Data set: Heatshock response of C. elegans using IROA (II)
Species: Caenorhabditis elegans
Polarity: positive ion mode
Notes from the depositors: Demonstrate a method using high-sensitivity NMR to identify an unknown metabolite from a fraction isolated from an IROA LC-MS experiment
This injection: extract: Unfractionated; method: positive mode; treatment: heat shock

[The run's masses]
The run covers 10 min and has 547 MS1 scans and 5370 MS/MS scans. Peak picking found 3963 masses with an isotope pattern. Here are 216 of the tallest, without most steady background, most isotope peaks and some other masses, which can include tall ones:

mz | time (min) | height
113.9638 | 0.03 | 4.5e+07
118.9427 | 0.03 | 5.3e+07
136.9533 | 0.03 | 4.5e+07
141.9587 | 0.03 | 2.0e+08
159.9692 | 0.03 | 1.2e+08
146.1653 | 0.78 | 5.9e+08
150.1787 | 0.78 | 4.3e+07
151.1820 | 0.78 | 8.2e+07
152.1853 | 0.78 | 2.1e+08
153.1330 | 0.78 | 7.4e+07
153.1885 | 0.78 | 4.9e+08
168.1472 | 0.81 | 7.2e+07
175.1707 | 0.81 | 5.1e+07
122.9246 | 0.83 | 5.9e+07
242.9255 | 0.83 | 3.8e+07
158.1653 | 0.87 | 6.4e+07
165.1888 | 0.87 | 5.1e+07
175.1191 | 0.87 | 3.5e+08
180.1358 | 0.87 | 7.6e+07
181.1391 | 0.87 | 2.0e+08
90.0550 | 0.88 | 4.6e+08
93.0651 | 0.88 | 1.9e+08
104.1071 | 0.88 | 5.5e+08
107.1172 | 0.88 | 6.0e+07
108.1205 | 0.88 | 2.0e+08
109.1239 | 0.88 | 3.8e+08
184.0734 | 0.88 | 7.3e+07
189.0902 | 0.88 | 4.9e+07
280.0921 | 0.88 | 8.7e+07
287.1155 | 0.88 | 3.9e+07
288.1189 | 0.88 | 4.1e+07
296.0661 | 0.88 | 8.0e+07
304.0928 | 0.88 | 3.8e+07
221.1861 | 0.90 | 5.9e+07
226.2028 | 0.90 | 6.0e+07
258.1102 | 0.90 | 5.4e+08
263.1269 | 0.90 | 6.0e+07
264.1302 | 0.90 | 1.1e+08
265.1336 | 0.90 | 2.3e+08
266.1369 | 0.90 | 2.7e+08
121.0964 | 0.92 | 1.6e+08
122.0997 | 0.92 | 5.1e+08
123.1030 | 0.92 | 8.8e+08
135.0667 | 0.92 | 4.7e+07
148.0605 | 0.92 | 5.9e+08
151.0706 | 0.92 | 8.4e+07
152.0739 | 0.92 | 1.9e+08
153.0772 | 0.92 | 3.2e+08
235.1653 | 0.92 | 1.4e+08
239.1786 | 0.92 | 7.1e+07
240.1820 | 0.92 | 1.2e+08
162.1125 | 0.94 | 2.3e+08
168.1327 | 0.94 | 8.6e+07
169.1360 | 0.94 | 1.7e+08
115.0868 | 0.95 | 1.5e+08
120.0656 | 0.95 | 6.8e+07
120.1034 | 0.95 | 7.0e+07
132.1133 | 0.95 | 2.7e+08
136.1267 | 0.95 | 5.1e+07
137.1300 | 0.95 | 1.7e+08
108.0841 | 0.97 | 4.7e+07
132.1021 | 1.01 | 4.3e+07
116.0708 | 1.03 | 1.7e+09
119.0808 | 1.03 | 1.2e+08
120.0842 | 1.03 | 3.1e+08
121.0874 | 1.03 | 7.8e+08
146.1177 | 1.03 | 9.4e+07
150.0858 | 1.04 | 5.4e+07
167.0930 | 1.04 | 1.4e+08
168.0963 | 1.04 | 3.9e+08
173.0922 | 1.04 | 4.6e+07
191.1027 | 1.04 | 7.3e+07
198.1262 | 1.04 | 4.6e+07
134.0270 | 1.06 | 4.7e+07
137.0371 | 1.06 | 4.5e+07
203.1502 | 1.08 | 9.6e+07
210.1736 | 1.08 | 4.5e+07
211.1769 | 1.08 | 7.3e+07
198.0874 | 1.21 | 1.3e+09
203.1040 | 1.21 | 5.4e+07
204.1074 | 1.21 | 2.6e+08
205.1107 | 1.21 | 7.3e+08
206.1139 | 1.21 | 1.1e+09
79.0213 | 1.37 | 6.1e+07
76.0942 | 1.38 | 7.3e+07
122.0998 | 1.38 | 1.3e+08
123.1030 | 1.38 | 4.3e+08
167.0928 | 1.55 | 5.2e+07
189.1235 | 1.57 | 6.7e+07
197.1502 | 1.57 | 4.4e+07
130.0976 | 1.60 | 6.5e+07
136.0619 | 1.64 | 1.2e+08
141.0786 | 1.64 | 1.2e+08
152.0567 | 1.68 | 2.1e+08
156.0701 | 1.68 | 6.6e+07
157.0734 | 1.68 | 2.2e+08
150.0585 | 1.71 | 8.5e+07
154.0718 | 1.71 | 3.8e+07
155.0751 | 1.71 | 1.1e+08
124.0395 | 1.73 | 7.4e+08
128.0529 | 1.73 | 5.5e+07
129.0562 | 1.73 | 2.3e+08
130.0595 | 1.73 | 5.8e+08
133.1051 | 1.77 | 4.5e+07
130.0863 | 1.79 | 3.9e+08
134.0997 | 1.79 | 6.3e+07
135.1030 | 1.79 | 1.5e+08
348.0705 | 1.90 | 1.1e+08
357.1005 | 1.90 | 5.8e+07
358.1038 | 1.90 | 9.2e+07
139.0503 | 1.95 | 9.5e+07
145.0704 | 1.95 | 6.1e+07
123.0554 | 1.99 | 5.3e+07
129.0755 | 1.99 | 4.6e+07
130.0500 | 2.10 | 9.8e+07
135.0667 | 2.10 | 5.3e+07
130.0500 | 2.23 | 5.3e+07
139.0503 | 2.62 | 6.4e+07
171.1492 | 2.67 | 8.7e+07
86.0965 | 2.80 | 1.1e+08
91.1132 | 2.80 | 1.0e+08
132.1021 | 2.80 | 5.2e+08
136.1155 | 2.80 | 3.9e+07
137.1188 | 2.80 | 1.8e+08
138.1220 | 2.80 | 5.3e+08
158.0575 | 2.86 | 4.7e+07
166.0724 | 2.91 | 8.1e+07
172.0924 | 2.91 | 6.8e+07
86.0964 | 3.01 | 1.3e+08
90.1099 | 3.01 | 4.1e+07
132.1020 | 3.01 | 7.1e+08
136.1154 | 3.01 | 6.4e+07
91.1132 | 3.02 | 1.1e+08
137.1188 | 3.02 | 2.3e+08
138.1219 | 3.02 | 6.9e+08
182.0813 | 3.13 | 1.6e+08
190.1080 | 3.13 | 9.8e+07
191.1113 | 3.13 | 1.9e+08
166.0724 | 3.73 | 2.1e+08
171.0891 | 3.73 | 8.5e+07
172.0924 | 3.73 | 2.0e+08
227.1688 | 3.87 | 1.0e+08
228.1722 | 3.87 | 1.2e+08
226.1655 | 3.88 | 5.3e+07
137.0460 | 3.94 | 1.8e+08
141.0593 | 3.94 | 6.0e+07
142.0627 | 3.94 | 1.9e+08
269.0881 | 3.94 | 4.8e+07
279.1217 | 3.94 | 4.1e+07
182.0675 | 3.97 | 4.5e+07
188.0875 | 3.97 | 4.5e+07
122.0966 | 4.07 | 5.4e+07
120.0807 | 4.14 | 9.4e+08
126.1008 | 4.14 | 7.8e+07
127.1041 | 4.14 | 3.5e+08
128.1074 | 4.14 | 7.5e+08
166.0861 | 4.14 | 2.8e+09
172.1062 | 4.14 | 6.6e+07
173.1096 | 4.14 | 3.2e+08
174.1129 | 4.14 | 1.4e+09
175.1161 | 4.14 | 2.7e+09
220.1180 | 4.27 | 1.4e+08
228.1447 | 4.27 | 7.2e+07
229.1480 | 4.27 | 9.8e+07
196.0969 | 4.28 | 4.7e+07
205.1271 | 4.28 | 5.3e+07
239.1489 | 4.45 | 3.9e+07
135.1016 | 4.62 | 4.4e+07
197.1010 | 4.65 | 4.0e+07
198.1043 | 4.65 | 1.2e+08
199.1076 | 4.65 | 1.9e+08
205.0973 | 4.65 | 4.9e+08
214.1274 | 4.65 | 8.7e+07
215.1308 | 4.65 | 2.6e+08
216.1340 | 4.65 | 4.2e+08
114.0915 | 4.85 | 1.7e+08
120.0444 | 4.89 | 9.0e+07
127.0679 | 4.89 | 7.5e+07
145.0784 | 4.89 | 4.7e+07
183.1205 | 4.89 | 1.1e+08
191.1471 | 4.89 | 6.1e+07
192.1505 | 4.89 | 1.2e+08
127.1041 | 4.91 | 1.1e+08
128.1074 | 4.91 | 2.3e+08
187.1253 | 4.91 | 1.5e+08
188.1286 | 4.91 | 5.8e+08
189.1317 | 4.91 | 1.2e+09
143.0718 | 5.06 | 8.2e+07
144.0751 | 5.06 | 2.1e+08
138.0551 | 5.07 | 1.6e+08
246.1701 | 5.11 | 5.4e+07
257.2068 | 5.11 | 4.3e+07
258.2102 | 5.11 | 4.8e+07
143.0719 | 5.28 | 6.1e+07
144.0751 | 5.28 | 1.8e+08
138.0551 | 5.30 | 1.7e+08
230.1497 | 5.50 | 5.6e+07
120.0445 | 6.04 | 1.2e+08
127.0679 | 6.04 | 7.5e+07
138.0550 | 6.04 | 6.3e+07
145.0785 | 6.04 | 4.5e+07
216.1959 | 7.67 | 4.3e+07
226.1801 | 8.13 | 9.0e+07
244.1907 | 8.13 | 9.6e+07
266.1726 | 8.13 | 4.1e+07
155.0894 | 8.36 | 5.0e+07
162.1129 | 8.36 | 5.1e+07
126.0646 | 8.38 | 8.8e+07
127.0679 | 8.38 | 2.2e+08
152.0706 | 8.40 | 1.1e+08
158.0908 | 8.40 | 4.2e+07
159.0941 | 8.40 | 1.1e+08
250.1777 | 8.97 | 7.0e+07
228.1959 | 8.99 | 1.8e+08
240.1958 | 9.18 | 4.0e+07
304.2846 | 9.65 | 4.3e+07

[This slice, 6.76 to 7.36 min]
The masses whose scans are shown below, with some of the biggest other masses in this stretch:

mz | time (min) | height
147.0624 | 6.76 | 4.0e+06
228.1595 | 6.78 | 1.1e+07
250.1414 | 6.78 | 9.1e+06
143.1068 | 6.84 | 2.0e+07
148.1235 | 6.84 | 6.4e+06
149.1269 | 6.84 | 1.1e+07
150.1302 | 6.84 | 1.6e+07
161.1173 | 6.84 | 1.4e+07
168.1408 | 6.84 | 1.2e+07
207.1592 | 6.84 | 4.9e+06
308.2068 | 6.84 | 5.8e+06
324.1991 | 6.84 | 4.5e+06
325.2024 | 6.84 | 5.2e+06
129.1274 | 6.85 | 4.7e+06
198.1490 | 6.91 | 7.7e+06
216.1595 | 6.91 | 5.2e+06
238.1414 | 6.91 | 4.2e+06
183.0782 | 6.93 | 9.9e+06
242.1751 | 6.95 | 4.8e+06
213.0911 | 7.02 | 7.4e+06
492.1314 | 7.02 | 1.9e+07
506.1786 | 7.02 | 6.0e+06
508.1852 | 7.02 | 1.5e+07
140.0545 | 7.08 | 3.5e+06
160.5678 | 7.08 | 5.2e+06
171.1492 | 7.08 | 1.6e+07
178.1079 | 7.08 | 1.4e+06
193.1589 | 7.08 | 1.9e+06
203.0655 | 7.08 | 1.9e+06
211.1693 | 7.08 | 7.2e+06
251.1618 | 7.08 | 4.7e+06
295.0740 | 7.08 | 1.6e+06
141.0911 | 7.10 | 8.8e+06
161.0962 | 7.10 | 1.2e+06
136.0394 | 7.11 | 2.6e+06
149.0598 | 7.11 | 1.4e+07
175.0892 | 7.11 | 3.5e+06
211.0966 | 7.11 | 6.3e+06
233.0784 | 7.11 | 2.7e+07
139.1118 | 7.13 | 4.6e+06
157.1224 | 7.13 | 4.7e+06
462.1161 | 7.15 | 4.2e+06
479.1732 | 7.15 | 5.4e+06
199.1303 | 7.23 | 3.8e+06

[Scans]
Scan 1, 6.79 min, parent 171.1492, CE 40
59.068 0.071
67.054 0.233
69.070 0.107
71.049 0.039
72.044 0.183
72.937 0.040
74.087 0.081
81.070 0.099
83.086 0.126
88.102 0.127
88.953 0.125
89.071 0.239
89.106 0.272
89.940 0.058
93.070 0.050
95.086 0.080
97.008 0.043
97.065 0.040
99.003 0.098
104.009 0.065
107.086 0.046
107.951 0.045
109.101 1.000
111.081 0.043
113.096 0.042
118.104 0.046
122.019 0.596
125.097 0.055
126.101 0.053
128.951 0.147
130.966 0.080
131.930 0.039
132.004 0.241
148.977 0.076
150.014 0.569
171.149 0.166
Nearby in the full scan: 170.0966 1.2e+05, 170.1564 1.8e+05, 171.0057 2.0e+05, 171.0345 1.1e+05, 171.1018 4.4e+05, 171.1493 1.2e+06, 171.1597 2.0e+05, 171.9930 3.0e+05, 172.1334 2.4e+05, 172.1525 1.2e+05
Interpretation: C9H19N2O+; most likely C9H18N2O as [M+H]+. No structure assigned. Much of the strong signal is not assigned to this ion. The spectrum may be mixed.

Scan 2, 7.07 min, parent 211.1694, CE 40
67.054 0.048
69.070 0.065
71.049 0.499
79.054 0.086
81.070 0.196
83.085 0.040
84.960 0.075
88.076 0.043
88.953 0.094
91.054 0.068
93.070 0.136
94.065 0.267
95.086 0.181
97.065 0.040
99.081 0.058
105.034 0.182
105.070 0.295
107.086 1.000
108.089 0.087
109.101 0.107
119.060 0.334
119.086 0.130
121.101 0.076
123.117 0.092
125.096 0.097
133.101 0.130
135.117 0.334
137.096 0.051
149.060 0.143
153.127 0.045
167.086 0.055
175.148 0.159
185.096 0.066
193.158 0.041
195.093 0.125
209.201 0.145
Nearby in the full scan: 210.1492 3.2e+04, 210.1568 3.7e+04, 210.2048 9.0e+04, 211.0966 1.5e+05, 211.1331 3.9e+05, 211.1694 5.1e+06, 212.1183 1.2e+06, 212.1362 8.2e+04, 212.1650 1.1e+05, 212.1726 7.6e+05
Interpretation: C13H23O2+; most likely C13H22O2 as [M+H]+. No structure assigned.
Assigned peaks:
193.158: C13H21O+
175.148: C13H19+
153.127: C10H17O+
137.096: C9H13O+
135.117: C10H15+
133.101: C10H13+
125.096: C8H13O+
123.117: C9H15+
121.101: C9H13+
109.101: C8H13+
107.086: C8H11+
105.070: C8H9+
99.081: C6H11O+
97.065: C6H9O+
95.086: C7H11+
93.070: C7H9+
91.054: C7H7+
81.070: C6H9+
79.054: C6H7+
71.049: C4H7O+
69.070: C5H9+
67.054: C5H7+

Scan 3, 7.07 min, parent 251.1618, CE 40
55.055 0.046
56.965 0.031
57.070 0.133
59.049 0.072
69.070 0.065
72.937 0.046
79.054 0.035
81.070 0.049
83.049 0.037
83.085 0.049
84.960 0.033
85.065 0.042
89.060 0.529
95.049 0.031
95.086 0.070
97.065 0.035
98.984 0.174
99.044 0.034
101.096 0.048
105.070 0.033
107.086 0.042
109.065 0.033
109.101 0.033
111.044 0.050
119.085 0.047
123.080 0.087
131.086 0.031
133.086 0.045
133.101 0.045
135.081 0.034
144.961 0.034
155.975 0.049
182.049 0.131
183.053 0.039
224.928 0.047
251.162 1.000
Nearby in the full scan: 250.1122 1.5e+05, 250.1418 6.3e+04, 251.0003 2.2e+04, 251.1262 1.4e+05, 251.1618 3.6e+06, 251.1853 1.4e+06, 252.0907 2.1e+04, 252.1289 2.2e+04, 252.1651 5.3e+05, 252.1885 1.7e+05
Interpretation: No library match. Tentative formulas, best first: C13H24NaO3+ 0.15. By mass alone: 133.086 C6H13O3+, 109.101 C8H13+, 101.096 C6H13O+, 99.044 C5H7O2+, 97.065 C6H9O+, 95.086 C7H11+, 89.060 C4H9O2+, 85.065 C5H9O+, 83.085 C6H11+, 83.049 C5H7O+, 81.070 C6H9+, 69.070 C5H9+, 59.049 C3H7O+, 57.070 C4H9+, 55.055 C4H7+.

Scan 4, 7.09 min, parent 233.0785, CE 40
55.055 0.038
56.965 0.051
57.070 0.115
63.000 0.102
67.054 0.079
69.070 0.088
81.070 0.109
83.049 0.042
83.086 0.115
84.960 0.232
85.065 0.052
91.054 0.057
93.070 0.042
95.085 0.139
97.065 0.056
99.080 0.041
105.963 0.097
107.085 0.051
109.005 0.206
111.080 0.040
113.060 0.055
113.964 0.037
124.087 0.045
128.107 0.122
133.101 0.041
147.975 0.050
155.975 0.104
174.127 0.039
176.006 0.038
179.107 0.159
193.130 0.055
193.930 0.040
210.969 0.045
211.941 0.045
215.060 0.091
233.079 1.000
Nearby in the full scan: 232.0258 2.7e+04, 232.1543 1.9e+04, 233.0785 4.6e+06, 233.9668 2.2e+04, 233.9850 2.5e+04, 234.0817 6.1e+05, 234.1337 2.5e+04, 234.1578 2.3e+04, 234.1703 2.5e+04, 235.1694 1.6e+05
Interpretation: The ion is C11H14NaO4+. Likely class: Benzene and substituted derivatives. This ion alone may not settle the call.
Assigned peaks:
233.079: C11H14NaO4+ (precursor)
113.060: C6H9O2+
111.080: C7H11O+
107.085: C8H11+
99.080: C6H11O+
97.065: C6H9O+
95.085: C7H11+
93.070: C7H9+
91.054: C7H7+
85.065: C5H9O+
83.086: C6H11+
83.049: C5H7O+
81.070: C6H9+
69.070: C5H9+
67.054: C5H7+
57.070: C4H9+
55.055: C4H7+

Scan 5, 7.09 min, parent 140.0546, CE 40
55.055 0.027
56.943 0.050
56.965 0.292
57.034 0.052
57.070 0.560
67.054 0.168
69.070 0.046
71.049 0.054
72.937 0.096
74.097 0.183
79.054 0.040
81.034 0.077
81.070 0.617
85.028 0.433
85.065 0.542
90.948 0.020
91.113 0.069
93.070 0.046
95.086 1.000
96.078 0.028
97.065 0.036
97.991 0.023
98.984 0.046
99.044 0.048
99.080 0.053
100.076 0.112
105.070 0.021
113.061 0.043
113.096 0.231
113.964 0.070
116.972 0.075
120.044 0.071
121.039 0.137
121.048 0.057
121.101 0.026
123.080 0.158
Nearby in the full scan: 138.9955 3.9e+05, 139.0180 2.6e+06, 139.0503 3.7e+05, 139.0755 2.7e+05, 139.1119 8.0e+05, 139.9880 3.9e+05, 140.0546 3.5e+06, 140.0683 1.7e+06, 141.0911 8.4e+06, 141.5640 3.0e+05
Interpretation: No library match. No formula scored well. By mass alone: 81.070 C6H9+, 71.049 C4H7O+, 67.054 C5H7+.

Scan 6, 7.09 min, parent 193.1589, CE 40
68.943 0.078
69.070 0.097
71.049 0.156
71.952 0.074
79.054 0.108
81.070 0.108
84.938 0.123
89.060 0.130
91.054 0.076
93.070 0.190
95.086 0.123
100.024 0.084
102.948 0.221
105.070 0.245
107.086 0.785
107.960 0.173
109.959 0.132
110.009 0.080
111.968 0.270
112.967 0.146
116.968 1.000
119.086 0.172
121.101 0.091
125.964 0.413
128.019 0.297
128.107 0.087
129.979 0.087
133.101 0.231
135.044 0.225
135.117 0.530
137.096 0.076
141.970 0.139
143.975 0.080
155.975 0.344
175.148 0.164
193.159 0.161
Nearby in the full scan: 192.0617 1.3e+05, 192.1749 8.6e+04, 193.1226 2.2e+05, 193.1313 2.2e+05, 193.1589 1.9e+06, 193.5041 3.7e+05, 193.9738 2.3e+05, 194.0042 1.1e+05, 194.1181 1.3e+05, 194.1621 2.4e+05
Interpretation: Comes out with scan 2, and the two masses fit one molecule, C13H22O2, as [M+H]+ there and [M+H-H2O]+ here. So this ion is probably C13H21O+.

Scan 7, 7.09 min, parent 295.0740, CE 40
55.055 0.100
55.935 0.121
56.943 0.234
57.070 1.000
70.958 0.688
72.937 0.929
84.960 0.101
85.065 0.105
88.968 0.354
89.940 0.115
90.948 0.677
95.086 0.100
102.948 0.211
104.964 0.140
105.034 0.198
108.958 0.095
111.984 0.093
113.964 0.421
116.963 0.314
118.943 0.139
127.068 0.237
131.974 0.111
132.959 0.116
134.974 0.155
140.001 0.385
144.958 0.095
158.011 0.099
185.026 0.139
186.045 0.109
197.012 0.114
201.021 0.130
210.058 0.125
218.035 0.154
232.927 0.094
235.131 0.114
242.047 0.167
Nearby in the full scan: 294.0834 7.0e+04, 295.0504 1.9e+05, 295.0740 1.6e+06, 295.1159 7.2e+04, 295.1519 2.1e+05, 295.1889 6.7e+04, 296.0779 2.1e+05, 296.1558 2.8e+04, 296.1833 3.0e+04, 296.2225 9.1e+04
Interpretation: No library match. No formula scored well. By mass alone: 95.086 C7H11+, 85.065 C5H9O+, 57.070 C4H9+, 55.055 C4H7+.

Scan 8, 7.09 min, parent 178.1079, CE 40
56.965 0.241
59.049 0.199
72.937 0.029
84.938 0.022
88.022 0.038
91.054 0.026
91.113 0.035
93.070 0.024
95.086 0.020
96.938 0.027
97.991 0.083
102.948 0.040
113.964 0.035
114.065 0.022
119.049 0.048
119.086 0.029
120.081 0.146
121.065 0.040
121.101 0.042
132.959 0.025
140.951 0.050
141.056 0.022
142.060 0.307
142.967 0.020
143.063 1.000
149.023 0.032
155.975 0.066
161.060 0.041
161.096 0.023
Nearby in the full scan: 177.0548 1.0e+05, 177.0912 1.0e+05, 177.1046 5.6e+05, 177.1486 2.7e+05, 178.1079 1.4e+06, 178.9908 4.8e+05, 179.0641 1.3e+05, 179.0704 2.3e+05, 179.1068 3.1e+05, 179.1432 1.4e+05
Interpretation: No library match. No formula scored well. By mass alone: 59.049 C3H7O+.

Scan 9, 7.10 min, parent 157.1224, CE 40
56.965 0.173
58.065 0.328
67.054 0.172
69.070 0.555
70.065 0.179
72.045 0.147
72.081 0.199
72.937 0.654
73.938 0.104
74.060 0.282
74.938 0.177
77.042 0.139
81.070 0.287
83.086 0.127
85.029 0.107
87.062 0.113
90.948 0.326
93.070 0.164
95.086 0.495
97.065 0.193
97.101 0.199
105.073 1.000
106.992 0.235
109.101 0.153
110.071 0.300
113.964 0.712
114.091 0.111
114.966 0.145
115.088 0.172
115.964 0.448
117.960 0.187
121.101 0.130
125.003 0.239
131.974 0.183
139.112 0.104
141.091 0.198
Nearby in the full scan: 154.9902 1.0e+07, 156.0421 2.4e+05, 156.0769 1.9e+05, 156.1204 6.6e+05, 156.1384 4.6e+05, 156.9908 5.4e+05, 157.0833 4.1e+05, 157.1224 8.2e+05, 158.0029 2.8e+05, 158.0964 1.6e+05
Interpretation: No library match. No formula scored well. By mass alone: 141.091 C8H13O2+, 139.112 C9H15O+, 114.091 C6H12NO+, 109.101 C8H13+, 97.101 C7H13+, 97.065 C6H9O+, 95.086 C7H11+, 85.029 C4H5O2+, 83.086 C6H11+, 81.070 C6H9+, 69.070 C5H9+, 67.054 C5H7+. The spectrum may be mixed.

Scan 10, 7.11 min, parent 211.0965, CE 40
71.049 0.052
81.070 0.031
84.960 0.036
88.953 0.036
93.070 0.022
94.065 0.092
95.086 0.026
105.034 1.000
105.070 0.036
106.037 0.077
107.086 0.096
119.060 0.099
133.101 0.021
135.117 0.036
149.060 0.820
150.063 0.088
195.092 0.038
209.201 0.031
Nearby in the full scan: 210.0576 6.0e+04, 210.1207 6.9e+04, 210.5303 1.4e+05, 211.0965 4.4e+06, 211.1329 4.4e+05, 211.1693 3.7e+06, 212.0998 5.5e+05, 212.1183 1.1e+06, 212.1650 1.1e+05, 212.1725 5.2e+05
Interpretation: [M+H]+ of C11H14O4, probably 2-(2-Hydroxyethoxy)ethyl benzoate, O=C(OCCOCCO)c1ccccc1.
Assigned peaks:
149.060: C9H9O2+ (piece *CCOC(=O)c1ccccc1)
107.086: C8H11+
105.034: C7H5O+ benzoyl
71.049: C4H7O+
Chance of each structure for C11H14O4 [M+H]+:
2-(2-Hydroxyethoxy)ethyl benzoate, O=C(OCCOCCO)c1ccccc1, p=0.73
not listed, p=0.27

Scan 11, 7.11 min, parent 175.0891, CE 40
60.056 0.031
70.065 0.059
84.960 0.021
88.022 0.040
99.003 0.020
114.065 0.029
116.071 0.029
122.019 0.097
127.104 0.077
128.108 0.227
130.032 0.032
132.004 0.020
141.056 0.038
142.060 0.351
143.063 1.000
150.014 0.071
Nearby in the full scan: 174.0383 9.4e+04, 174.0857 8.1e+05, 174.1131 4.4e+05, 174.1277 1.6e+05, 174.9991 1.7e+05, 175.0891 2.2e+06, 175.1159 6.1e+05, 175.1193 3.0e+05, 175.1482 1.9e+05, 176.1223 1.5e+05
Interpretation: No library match. No formula scored well. Losses from the precursor: CH4O to 143.063. By mass alone: 70.065 C4H8N+.

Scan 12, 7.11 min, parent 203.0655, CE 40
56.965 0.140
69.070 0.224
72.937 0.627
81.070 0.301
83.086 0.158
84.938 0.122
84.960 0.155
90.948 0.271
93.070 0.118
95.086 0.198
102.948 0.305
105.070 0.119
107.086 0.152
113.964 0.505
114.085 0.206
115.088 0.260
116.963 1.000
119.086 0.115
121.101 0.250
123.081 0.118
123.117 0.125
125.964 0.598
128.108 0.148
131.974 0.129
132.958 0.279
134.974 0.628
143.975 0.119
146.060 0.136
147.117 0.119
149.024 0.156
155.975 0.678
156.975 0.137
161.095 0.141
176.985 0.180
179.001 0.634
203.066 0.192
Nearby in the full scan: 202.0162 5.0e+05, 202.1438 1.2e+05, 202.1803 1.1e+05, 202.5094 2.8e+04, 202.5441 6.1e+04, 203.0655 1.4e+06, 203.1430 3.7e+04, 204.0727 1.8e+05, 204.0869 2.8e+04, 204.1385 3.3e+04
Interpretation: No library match. No formula scored well.

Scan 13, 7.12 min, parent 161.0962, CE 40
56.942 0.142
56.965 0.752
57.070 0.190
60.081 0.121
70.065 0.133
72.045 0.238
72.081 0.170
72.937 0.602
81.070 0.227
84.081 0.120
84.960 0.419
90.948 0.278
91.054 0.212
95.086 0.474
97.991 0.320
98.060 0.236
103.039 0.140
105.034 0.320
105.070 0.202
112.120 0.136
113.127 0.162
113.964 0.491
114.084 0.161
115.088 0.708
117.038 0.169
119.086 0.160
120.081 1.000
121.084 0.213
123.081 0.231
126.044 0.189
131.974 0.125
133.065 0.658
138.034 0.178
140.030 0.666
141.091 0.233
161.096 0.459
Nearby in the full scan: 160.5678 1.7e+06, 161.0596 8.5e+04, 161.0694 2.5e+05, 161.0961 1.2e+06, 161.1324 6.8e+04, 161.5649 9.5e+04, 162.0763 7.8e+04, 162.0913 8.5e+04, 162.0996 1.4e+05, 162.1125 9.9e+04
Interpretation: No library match. No formula scored well. Losses from the precursor: C2H4 to 133.065, C4H8 to 105.034. By mass alone: 141.091 C8H13O2+, 120.081 C8H10N+, 119.086 C9H11+, 105.070 C8H9+, 95.086 C7H11+, 91.054 C7H7+, 84.081 C5H10N+, 81.070 C6H9+. The spectrum may be mixed.

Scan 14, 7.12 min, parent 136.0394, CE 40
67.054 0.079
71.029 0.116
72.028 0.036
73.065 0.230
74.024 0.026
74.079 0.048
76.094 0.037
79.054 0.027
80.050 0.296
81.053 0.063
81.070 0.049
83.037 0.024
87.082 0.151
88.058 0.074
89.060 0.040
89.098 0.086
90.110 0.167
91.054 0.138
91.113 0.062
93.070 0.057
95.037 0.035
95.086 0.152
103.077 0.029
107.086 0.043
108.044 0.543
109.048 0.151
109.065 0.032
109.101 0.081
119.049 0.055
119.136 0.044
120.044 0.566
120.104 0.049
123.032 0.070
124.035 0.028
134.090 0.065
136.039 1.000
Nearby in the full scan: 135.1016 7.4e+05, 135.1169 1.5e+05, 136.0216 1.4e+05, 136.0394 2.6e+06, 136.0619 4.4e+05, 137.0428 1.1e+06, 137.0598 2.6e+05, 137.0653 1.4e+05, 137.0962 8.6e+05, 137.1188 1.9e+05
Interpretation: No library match. No formula scored well. Losses from the precursor: CO to 108.044. By mass alone: 108.044 C6H6NO+, 80.050 C5H6N+, 73.065 C4H9O+.

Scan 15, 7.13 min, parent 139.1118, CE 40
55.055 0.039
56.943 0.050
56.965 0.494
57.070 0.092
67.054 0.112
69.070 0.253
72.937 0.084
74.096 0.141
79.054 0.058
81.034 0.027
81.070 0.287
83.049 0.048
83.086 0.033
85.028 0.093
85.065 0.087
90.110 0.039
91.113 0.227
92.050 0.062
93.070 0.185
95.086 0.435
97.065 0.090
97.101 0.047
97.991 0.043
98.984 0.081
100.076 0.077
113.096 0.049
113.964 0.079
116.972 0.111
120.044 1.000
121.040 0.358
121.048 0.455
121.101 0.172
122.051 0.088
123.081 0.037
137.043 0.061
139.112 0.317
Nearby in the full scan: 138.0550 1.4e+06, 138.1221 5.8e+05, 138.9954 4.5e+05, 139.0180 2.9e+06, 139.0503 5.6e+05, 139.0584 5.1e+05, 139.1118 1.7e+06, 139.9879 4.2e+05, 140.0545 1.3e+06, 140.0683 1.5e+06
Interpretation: Tentative composition C9H15O+. Much of the strong signal is not assigned to this ion. The spectrum may be mixed.

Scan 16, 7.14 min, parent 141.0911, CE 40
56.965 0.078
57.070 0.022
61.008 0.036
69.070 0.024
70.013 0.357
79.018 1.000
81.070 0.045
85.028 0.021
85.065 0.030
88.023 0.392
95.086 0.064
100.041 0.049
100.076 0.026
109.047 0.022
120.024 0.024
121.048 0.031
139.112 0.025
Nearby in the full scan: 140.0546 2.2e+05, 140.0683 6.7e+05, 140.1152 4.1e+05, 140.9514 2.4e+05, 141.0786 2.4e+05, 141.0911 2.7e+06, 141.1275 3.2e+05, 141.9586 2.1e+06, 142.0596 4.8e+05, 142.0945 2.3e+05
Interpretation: C8H13O2+; most likely C8H12O2 as [M+H]+. No structure assigned.
Assigned peaks:
95.086: C7H11+
81.070: C6H9+
79.018: C5H3O+
Chance of each structure for C8H12O2 [M+H]+:
2E,5-Hexadienyl acetate, C=CCC=CCOC(C)=O, p=0.13
not listed, p=0.87

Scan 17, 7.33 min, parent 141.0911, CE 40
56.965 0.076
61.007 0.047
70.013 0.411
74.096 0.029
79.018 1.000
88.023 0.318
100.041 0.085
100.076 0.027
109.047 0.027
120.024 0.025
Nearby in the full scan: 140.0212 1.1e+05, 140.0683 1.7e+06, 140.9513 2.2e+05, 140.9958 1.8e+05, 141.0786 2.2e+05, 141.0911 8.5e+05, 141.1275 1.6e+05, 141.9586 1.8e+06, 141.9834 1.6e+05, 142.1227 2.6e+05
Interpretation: C8H13O2+; most likely C8H12O2 as [M+H]+. No structure assigned.
Assigned peaks:
79.018: C5H3O+
Chance of each structure for C8H12O2 [M+H]+:
2E,5-Hexadienyl acetate, C=CCC=CCOC(C)=O, p=0.13
not listed, p=0.87

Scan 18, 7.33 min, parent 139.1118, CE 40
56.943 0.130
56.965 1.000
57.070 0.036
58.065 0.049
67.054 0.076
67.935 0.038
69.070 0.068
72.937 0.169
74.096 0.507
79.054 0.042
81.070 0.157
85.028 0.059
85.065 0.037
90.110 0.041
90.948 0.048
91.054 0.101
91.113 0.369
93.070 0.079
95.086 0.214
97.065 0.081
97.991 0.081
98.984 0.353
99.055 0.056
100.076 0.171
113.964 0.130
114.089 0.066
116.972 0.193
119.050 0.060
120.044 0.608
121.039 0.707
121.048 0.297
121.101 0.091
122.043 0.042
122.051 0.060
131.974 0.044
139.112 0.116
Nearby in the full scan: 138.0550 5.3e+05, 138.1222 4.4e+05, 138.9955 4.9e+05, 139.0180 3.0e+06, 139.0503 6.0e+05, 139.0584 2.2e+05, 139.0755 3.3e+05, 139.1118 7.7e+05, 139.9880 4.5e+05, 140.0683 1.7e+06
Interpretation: Tentative composition C9H15O+. Much of the strong signal is not assigned to this ion. The spectrum may be mixed.

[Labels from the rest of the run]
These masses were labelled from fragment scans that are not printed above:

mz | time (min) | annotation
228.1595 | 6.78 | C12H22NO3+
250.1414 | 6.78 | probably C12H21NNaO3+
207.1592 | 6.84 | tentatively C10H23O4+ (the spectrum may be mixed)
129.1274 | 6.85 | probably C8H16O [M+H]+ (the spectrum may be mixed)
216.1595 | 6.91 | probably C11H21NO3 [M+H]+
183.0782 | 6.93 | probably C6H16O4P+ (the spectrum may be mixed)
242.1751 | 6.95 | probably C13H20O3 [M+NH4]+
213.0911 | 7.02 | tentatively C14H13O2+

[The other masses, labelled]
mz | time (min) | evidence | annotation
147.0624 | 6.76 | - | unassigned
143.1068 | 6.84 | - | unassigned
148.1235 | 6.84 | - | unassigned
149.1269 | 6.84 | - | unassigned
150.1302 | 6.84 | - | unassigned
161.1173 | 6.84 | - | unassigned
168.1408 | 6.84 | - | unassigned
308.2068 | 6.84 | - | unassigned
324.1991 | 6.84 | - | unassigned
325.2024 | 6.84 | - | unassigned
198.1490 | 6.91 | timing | probably [M+H-H2O]+ of the molecule that gives 216.1595 (C11H21NO3)
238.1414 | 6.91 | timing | probably [M+Na]+ of the molecule that gives 216.1595 (C11H21NO3)
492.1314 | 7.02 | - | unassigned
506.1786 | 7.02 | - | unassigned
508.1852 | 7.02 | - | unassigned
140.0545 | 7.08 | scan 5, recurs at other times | unassigned (perhaps background, or a peak's tail)
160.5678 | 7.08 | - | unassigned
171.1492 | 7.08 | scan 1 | probably C9H18N2O [M+H]+ (the spectrum may be mixed)
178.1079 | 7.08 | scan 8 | unassigned
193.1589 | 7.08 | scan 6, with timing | probably [M+H-H2O]+ of the molecule that gives 211.1693 (C13H22O2)
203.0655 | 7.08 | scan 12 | unassigned
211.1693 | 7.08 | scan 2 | probably C13H22O2 [M+H]+
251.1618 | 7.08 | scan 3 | unassigned
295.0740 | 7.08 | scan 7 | unassigned
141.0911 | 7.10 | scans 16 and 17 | probably C8H12O2 [M+H]+
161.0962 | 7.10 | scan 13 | unassigned
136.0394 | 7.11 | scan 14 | unassigned
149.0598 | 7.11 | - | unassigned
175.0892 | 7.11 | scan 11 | unassigned
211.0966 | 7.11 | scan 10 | likely 2-(2-Hydroxyethoxy)ethyl benzoate, C11H14O4 [M+H]+, usually a lab contaminant
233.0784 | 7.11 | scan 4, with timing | probably [M+Na]+ of the molecule that gives 211.0966 (likely 2-(2-Hydroxyethoxy)ethyl benzoate), usually a lab contaminant
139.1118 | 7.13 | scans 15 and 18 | tentatively C9H15O+ (the spectrum may be mixed)
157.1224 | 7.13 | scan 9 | unassigned
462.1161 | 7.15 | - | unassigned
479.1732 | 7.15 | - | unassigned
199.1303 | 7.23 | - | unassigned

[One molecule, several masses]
- At 6.91 min, 3 masses probably come from one molecule, C11H21NO3: 216.1595 [M+H]+, 238.1414 [M+Na]+ and 198.1490 [M+H-H2O]+.
- At 7.08 min, 2 masses probably come from one molecule, C13H22O2: 211.1693 [M+H]+ and 193.1589 [M+H-H2O]+.
- At 7.11 min, 2 masses probably come from one molecule, likely 2-(2-Hydroxyethoxy)ethyl benzoate (C11H14O4), usually a lab contaminant: 211.0966 [M+H]+ and 233.0784 [M+Na]+.